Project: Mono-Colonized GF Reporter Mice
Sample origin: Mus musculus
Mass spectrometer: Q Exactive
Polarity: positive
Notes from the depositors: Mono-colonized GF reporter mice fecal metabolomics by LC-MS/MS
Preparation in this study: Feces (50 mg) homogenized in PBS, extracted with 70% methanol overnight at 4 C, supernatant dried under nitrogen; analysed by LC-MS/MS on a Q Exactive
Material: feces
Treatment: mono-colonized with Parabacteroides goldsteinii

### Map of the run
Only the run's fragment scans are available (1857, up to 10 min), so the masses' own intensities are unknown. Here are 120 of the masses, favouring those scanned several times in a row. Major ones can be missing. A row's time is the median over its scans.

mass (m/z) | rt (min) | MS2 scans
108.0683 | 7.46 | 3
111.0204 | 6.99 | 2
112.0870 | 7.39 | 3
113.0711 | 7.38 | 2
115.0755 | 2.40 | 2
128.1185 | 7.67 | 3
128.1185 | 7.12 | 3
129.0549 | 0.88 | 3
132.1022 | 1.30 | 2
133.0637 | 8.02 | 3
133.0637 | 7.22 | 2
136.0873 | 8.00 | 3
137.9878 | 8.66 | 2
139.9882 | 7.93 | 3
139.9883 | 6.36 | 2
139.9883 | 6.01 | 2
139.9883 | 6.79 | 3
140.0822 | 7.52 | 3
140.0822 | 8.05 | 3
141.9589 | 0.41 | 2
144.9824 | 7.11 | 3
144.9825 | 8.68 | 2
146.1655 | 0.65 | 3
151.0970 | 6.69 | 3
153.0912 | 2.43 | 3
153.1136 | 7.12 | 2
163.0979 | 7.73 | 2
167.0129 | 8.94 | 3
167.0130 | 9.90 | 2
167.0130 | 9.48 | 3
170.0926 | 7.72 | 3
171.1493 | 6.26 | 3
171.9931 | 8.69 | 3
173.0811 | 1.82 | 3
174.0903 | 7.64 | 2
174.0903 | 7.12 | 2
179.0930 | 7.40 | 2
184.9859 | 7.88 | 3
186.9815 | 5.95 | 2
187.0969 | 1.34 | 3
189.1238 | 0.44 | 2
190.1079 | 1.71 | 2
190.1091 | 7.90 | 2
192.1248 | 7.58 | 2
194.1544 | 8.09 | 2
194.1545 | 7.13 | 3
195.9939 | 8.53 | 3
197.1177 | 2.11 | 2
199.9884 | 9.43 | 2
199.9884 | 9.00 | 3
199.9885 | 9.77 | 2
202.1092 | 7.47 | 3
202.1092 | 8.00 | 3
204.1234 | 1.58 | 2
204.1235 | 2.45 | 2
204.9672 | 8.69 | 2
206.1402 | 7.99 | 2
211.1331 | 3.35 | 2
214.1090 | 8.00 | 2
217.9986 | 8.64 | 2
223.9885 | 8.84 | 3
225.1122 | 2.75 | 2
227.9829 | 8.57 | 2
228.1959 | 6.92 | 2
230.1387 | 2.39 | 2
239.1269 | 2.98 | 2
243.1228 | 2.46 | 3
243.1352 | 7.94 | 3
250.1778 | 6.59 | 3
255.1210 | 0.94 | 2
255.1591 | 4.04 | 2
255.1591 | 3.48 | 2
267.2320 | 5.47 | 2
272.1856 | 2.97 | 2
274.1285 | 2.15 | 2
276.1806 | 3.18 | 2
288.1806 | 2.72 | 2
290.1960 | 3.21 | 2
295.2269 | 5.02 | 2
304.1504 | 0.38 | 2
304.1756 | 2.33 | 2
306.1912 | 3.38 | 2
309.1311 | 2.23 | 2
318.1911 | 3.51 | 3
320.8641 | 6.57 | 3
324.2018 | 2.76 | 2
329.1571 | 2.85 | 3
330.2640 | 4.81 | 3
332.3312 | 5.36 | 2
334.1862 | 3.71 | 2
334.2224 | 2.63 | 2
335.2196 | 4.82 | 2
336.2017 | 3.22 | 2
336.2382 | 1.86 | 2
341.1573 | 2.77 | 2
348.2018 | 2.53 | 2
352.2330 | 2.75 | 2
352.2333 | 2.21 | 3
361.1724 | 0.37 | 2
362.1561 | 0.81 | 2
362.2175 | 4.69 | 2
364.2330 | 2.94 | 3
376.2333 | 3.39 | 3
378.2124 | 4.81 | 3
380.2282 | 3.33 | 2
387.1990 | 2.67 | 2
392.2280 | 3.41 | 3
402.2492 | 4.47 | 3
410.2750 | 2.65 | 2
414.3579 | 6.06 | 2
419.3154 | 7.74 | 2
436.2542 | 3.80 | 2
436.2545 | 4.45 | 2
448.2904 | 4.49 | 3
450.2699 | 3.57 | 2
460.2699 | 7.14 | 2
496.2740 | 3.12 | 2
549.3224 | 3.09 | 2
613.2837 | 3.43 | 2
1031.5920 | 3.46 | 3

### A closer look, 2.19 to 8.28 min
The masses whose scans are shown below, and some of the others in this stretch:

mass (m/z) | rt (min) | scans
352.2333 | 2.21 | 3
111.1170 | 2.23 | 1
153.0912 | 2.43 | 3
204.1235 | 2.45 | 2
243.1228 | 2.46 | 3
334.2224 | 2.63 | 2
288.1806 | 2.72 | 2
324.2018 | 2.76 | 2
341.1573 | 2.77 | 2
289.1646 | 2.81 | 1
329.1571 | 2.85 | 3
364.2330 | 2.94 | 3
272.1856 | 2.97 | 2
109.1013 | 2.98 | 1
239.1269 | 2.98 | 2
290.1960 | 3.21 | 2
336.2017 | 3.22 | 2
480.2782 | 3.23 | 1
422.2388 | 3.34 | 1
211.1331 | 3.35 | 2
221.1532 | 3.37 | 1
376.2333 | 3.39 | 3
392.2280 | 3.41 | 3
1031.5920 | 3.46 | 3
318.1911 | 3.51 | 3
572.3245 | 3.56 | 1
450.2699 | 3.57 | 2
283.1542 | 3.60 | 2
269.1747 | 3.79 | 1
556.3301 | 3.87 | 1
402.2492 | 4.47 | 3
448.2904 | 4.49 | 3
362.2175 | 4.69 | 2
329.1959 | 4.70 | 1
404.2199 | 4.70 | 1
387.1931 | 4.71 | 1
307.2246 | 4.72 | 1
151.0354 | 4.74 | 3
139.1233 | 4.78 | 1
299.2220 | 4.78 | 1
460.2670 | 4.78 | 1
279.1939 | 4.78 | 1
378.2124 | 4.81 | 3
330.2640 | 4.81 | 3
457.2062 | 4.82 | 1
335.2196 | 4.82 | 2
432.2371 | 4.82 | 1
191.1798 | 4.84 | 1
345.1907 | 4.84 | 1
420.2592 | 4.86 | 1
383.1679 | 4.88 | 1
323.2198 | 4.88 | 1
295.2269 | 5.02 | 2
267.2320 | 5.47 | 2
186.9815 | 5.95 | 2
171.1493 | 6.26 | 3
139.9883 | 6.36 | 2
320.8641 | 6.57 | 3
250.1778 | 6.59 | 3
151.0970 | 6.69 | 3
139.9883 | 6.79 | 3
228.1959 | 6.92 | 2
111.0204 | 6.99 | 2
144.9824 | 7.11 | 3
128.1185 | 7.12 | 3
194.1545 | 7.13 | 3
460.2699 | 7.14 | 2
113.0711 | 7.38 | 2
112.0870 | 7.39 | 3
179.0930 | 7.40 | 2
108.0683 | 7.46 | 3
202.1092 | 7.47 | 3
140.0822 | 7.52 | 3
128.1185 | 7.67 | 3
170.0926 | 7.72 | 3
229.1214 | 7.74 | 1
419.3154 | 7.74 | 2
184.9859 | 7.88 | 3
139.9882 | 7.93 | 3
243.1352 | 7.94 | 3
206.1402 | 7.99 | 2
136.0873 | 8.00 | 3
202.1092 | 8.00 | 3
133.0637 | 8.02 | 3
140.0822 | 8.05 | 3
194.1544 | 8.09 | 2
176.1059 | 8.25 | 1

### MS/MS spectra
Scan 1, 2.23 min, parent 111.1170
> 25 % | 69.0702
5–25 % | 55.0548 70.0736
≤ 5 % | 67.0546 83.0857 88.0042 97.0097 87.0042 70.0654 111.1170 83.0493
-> Composition C8H15+; not identified further. (p = 1.00).
Peaks: 55.0548 C4H7+ (loss of C4H8); 69.0702 C5H9+ (loss of C3H6); 111.1170 C8H15+ (precursor)

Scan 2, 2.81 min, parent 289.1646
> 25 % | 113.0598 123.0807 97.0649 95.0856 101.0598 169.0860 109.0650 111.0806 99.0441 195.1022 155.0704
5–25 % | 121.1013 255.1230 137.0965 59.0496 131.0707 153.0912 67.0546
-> Composition C14H25O6+; not identified further. (p = 0.91).
Peaks: 59.0496 C3H7O+; 67.0546 C5H7+; 95.0856 C7H11+; 97.0649 C6H9O+; 99.0441 C5H7O2+; 101.0598 C5H9O2+; 109.0650 C7H9O+; 111.0806 C7H11O+; 113.0598 C6H9O2+; 131.0707 C6H11O3+; 137.0965 C9H13O+; 153.0912 C9H13O2+; 155.0704 C8H11O3+; 169.0860 C9H13O3+; 195.1022 C11H15O3+; 255.1230 C13H19O5+

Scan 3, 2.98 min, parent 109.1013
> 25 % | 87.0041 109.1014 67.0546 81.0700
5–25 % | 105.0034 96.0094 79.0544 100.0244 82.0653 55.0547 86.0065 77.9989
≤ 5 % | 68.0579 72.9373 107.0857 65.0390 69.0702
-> Ion formula probably C8H13+. The call may need more than this one scan.

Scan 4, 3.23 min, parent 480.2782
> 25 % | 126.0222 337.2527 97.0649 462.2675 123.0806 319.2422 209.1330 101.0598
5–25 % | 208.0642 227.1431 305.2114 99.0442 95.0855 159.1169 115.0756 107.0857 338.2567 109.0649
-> Composition C26H42NO5S+; not identified further. (p = 1.00). Class: Steroids and steroid derivatives.
Peaks: 95.0855 C7H11+; 97.0649 C6H9O+; 99.0442 C5H7O2+; 101.0598 C5H9O2+; 107.0857 C8H11+; 109.0649 C7H9O+; 115.0756 C6H11O2+; 126.0222 C2H8NO3S+; 159.1169 C12H15+; 208.0642 C7H14NO4S+; 209.1330 C16H17+; 227.1431 C16H19O+; 305.2114 C19H29O3+; 319.2422 C24H31+; 337.2527 C24H33O+; 462.2675 C26H40NO4S+ (loss of H2O)

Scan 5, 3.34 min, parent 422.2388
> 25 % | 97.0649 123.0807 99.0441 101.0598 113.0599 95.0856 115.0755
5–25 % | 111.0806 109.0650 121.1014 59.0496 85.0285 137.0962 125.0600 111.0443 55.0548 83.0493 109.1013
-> C19H36NO9+; most likely C19H32O9 as [M+NH4]+. No structure assigned. (p = 0.82).
Peaks: 55.0548 C4H7+; 59.0496 C3H7O+; 83.0493 C5H7O+; 85.0285 C4H5O2+; 95.0856 C7H11+; 97.0649 C6H9O+; 99.0441 C5H7O2+; 101.0598 C5H9O2+; 109.0650 C7H9O+; 109.1013 C8H13+; 111.0443 C6H7O2+; 111.0806 C7H11O+; 113.0599 C6H9O2+; 115.0755 C6H11O2+; 125.0600 C7H9O2+; 137.0962 C9H13O+

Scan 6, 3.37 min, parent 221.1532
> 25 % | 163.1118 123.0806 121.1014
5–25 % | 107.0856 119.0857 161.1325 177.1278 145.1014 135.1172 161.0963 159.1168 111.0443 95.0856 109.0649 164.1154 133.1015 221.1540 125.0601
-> Composition C14H21O2+; not identified further. (p = 1.00).
Peaks: 95.0856 C7H11+; 107.0856 C8H11+; 109.0649 C7H9O+; 111.0443 C6H7O2+; 119.0857 C9H11+; 125.0601 C7H9O2+ (loss of C7H12); 133.1015 C10H13+ (loss of C4H8O2); 135.1172 C10H15+ (loss of C4H6O2); 145.1014 C11H13+ (loss of C3H8O2); 159.1168 C12H15+ (loss of C2H6O2); 161.0963 C11H13O+ (loss of C3H8O); 161.1325 C12H17+ (loss of C2H4O2); 163.1118 C11H15O+ (loss of C3H6O); 177.1278 C12H17O+ (loss of C2H4O); 221.1540 C14H21O2+ (precursor)

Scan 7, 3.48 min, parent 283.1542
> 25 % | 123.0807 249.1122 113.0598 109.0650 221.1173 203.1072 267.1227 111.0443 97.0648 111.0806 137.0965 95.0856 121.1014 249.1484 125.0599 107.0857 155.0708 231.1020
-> Composition C15H23O5+; not identified further. (p = 0.98).
Peaks: 95.0856 C7H11+; 97.0648 C6H9O+; 107.0857 C8H11+; 109.0650 C7H9O+; 111.0443 C6H7O2+; 111.0806 C7H11O+; 113.0598 C6H9O2+; 125.0599 C7H9O2+; 137.0965 C9H13O+; 155.0708 C8H11O3+; 203.1072 C13H15O2+; 221.1173 C13H17O3+ (loss of C2H6O2); 231.1020 C14H15O3+; 249.1122 C14H17O4+; 267.1227 C14H19O5+ (loss of CH4)

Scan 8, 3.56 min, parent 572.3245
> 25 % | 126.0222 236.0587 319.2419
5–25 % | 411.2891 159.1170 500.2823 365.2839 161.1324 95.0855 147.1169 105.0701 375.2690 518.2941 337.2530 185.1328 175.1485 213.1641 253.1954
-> C29H50NO8S+; most likely C29H49NO8S as [M+H]+. No structure assigned. (p = 0.72). Class: Steroids and steroid derivatives.
Peaks: 95.0855 C7H11+; 105.0701 C8H9+; 126.0222 C2H8NO3S+; 147.1169 C11H15+; 159.1170 C12H15+; 161.1324 C12H17+; 175.1485 C13H19+; 185.1328 C14H17+; 213.1641 C16H21+; 236.0587 C8H14NO5S+; 253.1954 C19H25+; 365.2839 C26H37O+; 375.2690 C27H35O+; 411.2891 C27H39O3+; 500.2823 C29H42NO4S+; 518.2941 C29H44NO5S+ (loss of 3 H2O)

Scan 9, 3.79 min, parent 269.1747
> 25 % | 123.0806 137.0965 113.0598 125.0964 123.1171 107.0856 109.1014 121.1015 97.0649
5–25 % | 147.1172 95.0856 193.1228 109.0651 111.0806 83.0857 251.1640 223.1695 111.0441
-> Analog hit: Dihydroartemisinin | CC1CCC2C(C)C(O)OC3OC4(C)CCC1C32OO4 | [M+H-H2O]+ | delta +2.0157 | +H2. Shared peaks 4, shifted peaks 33. Ion formula C15H25O4+. The formula is firmer than the structure.
Peaks: 83.0857 C6H11+; 95.0856 C7H11+; 97.0649 C6H9O+; 107.0856 C8H11+; 109.0651 C7H9O+; 109.1014 C8H13+; 111.0806 C7H11O+; 123.1171 C9H15+; 125.0964 C8H13O+; 137.0965 C9H13O+; 147.1172 C11H15+; 193.1228 C12H17O2+ (loss of C3H8O2); 223.1695 C14H23O2+ (loss of CH2O2); 251.1640 C15H23O3+ (loss of H2O)

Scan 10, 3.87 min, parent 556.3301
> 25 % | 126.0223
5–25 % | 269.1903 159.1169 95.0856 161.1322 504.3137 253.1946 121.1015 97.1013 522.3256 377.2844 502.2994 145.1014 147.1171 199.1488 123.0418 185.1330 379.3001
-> C29H50NO7S+; most likely C29H49NO7S as [M+H]+. No structure assigned. (p = 0.81). Class: Steroids and steroid derivatives.
Peaks: 95.0856 C7H11+; 97.1013 C7H13+; 126.0223 C2H8NO3S+; 145.1014 C11H13+; 147.1171 C11H15+; 159.1169 C12H15+; 161.1322 C12H17+; 185.1330 C14H17+; 199.1488 C15H19+; 253.1946 C19H25+; 269.1903 C19H25O+; 377.2844 C27H37O+; 379.3001 C27H39O+; 502.2994 C29H44NO4S+ (loss of 3 H2O)

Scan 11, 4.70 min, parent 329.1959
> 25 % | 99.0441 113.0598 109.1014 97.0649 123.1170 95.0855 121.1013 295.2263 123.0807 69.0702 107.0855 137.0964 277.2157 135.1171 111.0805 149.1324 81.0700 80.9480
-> Ion formula probably C17H29O6+. (p = 0.80).
Peaks: 69.0702 C5H9+; 81.0700 C6H9+; 95.0855 C7H11+; 97.0649 C6H9O+; 99.0441 C5H7O2+; 107.0855 C8H11+; 109.1014 C8H13+; 111.0805 C7H11O+; 113.0598 C6H9O2+; 123.1170 C9H15+; 135.1171 C10H15+; 137.0964 C9H13O+; 149.1324 C11H17+

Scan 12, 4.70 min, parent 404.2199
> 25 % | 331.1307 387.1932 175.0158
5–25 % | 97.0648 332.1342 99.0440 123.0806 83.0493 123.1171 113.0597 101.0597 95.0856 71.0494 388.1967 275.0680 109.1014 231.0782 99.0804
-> Candidate ion formulas, none certain: C19H35NO6P+ 0.08. Mass differences fit NH3 to 387.1932. By mass alone: 123.1171 C9H15+, 109.1014 C8H13+, 95.0856 C7H11+, 83.0493 C5H7O+, 71.0494 C4H7O+.

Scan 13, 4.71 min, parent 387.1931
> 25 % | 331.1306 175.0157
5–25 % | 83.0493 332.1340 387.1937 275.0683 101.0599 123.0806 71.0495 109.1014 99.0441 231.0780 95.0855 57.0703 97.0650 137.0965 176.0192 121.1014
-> C21H27N2O5+; most likely C21H26N2O5 as [M+H]+. No structure assigned. (p = 0.71).
Peaks: 57.0703 C4H9+; 71.0495 C4H7O+; 83.0493 C5H7O+; 95.0855 C7H11+; 97.0650 C6H9O+; 99.0441 C5H7O2+; 101.0599 C5H9O2+; 109.1014 C8H13+; 137.0965 C9H13O+; 331.1306 C17H19N2O5+ (loss of C4H8); 387.1937 C21H27N2O5+ (precursor)

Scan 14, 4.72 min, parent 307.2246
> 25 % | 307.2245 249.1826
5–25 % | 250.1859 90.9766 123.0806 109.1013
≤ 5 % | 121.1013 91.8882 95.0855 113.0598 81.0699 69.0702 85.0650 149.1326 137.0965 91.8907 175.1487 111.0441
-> Ion formula probably C17H32NaO3+. (p = 0.57).
Peaks: 69.0702 C5H9+; 81.0699 C6H9+; 85.0650 C5H9O+; 95.0855 C7H11+; 109.1013 C8H13+; 113.0598 C6H9O2+; 149.1326 C11H17+; 249.1826 C14H26NaO2+ (loss of C3H6O); 307.2245 C17H32NaO3+ (precursor)

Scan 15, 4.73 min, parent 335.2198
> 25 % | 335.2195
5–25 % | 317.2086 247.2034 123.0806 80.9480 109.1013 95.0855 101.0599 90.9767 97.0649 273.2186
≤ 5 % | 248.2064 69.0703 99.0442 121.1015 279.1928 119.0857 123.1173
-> C18H32NaO4+; most likely C18H32O4 as [M+Na]+. No structure assigned. (p = 0.80).
Peaks: 69.0703 C5H9+; 95.0855 C7H11+; 97.0649 C6H9O+; 99.0442 C5H7O2+; 101.0599 C5H9O2+; 109.1013 C8H13+; 119.0857 C9H11+; 123.1173 C9H15+; 247.2034 C15H28NaO+ (loss of C3H4O3); 273.2186 C17H30NaO+ (loss of CH2O3); 279.1928 C15H28NaO3+ (loss of C3H4O); 317.2086 C18H30NaO3+ (loss of H2O); 335.2195 C18H32NaO4+ (precursor)

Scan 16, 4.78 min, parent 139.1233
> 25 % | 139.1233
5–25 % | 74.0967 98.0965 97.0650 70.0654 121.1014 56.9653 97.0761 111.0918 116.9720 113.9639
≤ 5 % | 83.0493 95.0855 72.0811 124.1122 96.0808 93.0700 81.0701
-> Ion formula probably C8H15N2+. The call may need more than this one scan. (p = 0.80).
Peaks: 70.0654 C4H8N+ (loss of C4H7N); 72.0811 C4H10N+ (loss of C4H5N); 74.0967 C4H12N+ (loss of C4H3N); 81.0701 C6H9+ (loss of C2H6N2); 93.0700 C7H9+ (loss of CH6N2); 95.0855 C7H11+ (loss of CH4N2); 96.0808 C6H10N+ (loss of C2H5N); 97.0761 C5H9N2+ (loss of C3H6); 98.0965 C6H12N+ (loss of C2H3N); 111.0918 C6H11N2+ (loss of C2H4); 139.1233 C8H15N2+ (precursor)

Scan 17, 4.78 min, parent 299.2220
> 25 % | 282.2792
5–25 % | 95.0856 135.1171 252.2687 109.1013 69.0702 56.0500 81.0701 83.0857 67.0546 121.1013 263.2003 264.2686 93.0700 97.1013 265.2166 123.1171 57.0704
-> C17H31O4+; most likely C17H30O4 as [M+H]+. No structure assigned. Some main peaks are unassigned, so the spectrum may be mixed.

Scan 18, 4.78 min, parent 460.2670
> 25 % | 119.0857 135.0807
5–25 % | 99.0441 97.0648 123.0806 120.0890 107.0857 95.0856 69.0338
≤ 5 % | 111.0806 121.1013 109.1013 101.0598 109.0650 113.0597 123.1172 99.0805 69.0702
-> Ion formula probably C26H38NO6+. This scan alone may not settle the call. (p = 0.52).
Peaks: 69.0338 C4H5O+; 95.0856 C7H11+; 97.0648 C6H9O+; 99.0441 C5H7O2+; 107.0857 C8H11+; 109.1013 C8H13+; 111.0806 C7H11O+; 119.0857 C9H11+; 135.0807 C9H11O+

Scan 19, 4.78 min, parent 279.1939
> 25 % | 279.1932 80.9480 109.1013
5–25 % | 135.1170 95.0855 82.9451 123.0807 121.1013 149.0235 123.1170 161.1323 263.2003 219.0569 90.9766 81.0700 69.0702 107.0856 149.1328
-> C15H28NaO3+; most likely C15H28O3 as [M+Na]+. No structure assigned. This ion alone may not settle the call. (p = 0.81).
Peaks: 69.0702 C5H9+; 81.0700 C6H9+; 95.0855 C7H11+; 107.0856 C8H11+; 109.1013 C8H13+; 123.1170 C9H15+; 135.1170 C10H15+; 149.1328 C11H17+; 161.1323 C12H17+; 279.1932 C15H28NaO3+ (precursor)

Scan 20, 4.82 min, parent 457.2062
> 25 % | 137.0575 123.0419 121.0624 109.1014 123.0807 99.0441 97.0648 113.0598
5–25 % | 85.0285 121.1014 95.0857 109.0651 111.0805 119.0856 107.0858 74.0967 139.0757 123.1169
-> By mass alone: 123.1169 C9H15+, 119.0856 C9H11+, 113.0598 C6H9O2+, 111.0805 C7H11O+, 109.1014 C8H13+, 109.0651 C7H9O+, 107.0858 C8H11+, 95.0857 C7H11+, 85.0285 C4H5O2+, 74.0967 C4H12N+.

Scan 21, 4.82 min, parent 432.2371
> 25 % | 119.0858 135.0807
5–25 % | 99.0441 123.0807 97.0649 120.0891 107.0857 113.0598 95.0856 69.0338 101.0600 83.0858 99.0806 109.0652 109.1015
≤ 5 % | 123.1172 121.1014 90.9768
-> Ion formula probably C24H34NO6+. This ion alone may not settle the call. (p = 0.53).
Peaks: 69.0338 C4H5O+; 83.0858 C6H11+; 95.0856 C7H11+; 97.0649 C6H9O+; 99.0441 C5H7O2+; 99.0806 C6H11O+; 101.0600 C5H9O2+; 107.0857 C8H11+; 109.0652 C7H9O+; 109.1015 C8H13+; 113.0598 C6H9O2+; 119.0858 C9H11+; 123.1172 C9H15+; 135.0807 C9H11O+

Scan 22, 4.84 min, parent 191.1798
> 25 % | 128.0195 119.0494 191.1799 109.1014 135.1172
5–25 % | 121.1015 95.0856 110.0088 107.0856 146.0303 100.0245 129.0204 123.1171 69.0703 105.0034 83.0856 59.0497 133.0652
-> Ion formula probably C14H23+. Some main peaks are unassigned, so the spectrum may be mixed.

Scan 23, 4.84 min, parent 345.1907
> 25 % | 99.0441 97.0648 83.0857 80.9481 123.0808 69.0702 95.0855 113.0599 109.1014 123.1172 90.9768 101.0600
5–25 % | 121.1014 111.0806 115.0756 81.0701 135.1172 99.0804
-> Ion formula probably C17H29O7+. (p = 0.75).
Peaks: 69.0702 C5H9+; 81.0701 C6H9+; 83.0857 C6H11+; 95.0855 C7H11+; 97.0648 C6H9O+; 99.0441 C5H7O2+; 99.0804 C6H11O+; 101.0600 C5H9O2+; 109.1014 C8H13+; 111.0806 C7H11O+; 113.0599 C6H9O2+; 115.0756 C6H11O2+; 123.1172 C9H15+; 135.1172 C10H15+

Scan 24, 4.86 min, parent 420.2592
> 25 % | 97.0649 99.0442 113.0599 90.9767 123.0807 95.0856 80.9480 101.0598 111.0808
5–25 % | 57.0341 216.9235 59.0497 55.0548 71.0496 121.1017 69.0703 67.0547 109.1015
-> C20H38NO8+; most likely C20H34O8 as [M+NH4]+. No structure assigned. (p = 0.89).
Peaks: 55.0548 C4H7+; 57.0341 C3H5O+; 59.0497 C3H7O+; 67.0547 C5H7+; 69.0703 C5H9+; 71.0496 C4H7O+; 95.0856 C7H11+; 97.0649 C6H9O+; 99.0442 C5H7O2+; 101.0598 C5H9O2+; 109.1015 C8H13+; 111.0808 C7H11O+; 113.0599 C6H9O2+

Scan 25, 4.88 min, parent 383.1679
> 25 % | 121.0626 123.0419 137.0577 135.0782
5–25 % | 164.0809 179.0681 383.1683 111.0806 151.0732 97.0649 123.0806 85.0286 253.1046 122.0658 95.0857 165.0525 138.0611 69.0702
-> C17H28NaO8+; most likely C17H28O8 as [M+Na]+. No structure assigned. (p = 0.88).
Peaks: 69.0702 C5H9+; 85.0286 C4H5O2+; 95.0857 C7H11+; 97.0649 C6H9O+; 111.0806 C7H11O+; 121.0626 C6H10NaO+; 123.0419 C5H8NaO2+; 135.0782 C7H12NaO+; 137.0577 C6H10NaO2+; 151.0732 C7H12NaO2+; 165.0525 C7H10NaO3+; 179.0681 C8H12NaO3+; 253.1046 C11H18NaO5+; 383.1683 C17H28NaO8+ (precursor)

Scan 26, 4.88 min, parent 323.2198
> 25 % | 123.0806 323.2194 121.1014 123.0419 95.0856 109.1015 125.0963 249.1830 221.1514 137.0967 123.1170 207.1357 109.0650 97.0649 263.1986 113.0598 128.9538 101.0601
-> Mass differences fit C2H4O2 to 263.1986. By mass alone: 125.0963 C8H13O+, 123.1170 C9H15+, 113.0598 C6H9O2+, 109.1015 C8H13+, 109.0650 C7H9O+, 101.0601 C5H9O2+, 97.0649 C6H9O+, 95.0856 C7H11+.

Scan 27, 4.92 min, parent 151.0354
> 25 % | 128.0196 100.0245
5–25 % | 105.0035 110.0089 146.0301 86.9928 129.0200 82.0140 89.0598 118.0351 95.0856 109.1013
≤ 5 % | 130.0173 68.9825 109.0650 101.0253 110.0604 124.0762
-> Reads as magnesium adduct ion (MgC5H7N2O2+). (p = 0.79)

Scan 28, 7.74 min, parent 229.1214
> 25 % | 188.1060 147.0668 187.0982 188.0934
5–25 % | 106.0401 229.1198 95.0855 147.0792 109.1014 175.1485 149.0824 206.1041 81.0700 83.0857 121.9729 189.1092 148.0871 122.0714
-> By mass alone: 149.0824 C7H9N4+, 148.0871 C8H10N3+, 147.0668 C7H7N4+, 122.0714 C6H8N3+, 109.1014 C8H13+, 106.0401 C5H4N3+, 95.0855 C7H11+, 83.0857 C6H11+, 81.0700 C6H9+.

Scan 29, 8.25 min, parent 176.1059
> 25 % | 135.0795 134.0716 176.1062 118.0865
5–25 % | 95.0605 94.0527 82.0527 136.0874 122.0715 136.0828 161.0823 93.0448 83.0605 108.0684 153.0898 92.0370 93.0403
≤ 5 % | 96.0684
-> By mass alone: 122.0715 C6H8N3+.

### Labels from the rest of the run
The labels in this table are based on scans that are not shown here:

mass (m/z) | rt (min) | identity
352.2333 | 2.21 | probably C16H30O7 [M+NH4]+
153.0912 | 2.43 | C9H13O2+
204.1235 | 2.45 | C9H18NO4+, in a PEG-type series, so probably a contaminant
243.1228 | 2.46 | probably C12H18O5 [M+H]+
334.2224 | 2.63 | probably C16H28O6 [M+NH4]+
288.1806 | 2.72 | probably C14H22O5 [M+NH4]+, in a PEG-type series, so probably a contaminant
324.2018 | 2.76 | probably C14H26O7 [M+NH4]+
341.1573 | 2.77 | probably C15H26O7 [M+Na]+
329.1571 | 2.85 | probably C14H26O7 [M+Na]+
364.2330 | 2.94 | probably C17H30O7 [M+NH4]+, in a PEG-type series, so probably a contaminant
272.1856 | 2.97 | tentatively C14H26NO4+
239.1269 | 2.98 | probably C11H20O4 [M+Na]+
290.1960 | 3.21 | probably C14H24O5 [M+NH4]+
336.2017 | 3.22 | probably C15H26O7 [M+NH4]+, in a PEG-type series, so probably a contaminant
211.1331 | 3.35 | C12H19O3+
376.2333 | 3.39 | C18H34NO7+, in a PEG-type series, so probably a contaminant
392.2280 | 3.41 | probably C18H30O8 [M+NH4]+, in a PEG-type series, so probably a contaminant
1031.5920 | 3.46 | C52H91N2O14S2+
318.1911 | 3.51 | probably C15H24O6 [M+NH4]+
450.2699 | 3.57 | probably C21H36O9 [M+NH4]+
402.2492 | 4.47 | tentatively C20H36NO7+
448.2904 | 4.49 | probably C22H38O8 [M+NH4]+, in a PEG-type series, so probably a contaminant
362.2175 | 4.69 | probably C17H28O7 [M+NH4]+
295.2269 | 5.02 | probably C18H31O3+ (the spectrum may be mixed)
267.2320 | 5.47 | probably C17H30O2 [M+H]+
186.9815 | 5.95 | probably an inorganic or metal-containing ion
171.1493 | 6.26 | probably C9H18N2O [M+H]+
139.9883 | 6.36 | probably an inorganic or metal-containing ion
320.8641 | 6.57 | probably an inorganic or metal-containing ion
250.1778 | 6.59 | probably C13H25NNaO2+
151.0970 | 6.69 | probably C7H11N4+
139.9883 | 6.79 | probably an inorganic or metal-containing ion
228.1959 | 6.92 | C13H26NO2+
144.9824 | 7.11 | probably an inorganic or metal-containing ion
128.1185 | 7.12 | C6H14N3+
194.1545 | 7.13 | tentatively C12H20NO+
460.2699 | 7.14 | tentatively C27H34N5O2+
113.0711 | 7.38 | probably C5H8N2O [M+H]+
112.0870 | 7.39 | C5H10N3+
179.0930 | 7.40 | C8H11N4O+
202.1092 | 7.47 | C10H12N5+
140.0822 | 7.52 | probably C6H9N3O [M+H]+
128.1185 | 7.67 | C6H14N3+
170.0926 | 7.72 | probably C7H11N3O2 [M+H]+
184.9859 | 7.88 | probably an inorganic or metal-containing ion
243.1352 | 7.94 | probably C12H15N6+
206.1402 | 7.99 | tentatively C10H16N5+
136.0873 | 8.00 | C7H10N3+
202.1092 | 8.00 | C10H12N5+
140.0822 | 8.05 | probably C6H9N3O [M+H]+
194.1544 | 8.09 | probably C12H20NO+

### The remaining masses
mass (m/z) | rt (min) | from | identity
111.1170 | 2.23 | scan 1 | C8H15+
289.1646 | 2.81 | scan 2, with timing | probably [M+H-H2O]+ of the molecule that gives 324.2018 (C14H26O7)
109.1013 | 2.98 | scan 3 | tentatively C8H13+
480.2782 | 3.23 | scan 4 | C26H42NO5S+
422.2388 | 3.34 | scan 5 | probably C19H32O9 [M+NH4]+
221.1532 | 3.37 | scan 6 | C14H21O2+
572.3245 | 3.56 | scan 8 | probably C29H49NO8S [M+H]+
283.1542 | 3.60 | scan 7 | C15H23O5+
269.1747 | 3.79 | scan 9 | C15H25O4+
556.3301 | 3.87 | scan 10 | probably C29H49NO7S [M+H]+
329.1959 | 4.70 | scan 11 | tentatively C17H29O6+
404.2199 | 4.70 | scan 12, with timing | probably [M+NH4]+ of the molecule that gives 387.1931 (C21H26N2O5)
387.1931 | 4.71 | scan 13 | probably C21H26N2O5 [M+H]+
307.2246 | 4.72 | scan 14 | tentatively C17H32NaO3+
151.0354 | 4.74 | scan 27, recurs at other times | probably a magnesium adduct ion (perhaps background, or a peak's tail)
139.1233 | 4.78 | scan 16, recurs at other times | tentatively C8H15N2+ (perhaps background, or a peak's tail)
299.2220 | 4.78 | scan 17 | probably C17H30O4 [M+H]+ (the spectrum may be mixed)
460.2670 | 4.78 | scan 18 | tentatively C26H38NO6+
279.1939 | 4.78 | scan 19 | probably C15H28O3 [M+Na]+
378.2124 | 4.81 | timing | probably [M+NH4]+ of the molecule that gives 383.1679 (C17H28O8)
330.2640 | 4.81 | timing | probably [M+NH4]+ of the molecule that gives 335.2196 (C18H32O4)
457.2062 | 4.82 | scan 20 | no label
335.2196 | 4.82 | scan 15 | probably C18H32O4 [M+Na]+
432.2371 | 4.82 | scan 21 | tentatively C24H34NO6+
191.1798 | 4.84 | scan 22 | tentatively C14H23+ (the spectrum may be mixed)
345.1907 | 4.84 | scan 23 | tentatively C17H29O7+
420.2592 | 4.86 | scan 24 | probably C20H34O8 [M+NH4]+
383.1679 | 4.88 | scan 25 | probably C17H28O8 [M+Na]+
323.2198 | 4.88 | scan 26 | no label
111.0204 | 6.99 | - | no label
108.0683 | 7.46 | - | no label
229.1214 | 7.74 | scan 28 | no label
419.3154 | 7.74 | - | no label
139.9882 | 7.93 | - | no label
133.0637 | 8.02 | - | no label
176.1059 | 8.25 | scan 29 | no label

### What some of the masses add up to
- At 2.76 min, 2 masses probably come from one molecule, C14H26O7: 324.2018 [M+NH4]+ and 289.1646 [M+H-H2O]+.
- At 4.71 min, 2 masses probably come from one molecule, C21H26N2O5: 387.1931 [M+H]+ and 404.2199 [M+NH4]+.
- At 4.82 min, 2 masses probably come from one molecule, C18H32O4: 335.2196 [M+Na]+ and 330.2640 [M+NH4]+.
- At 4.88 min, 2 masses probably come from one molecule, C17H28O8: 383.1679 [M+Na]+ and 378.2124 [M+NH4]+.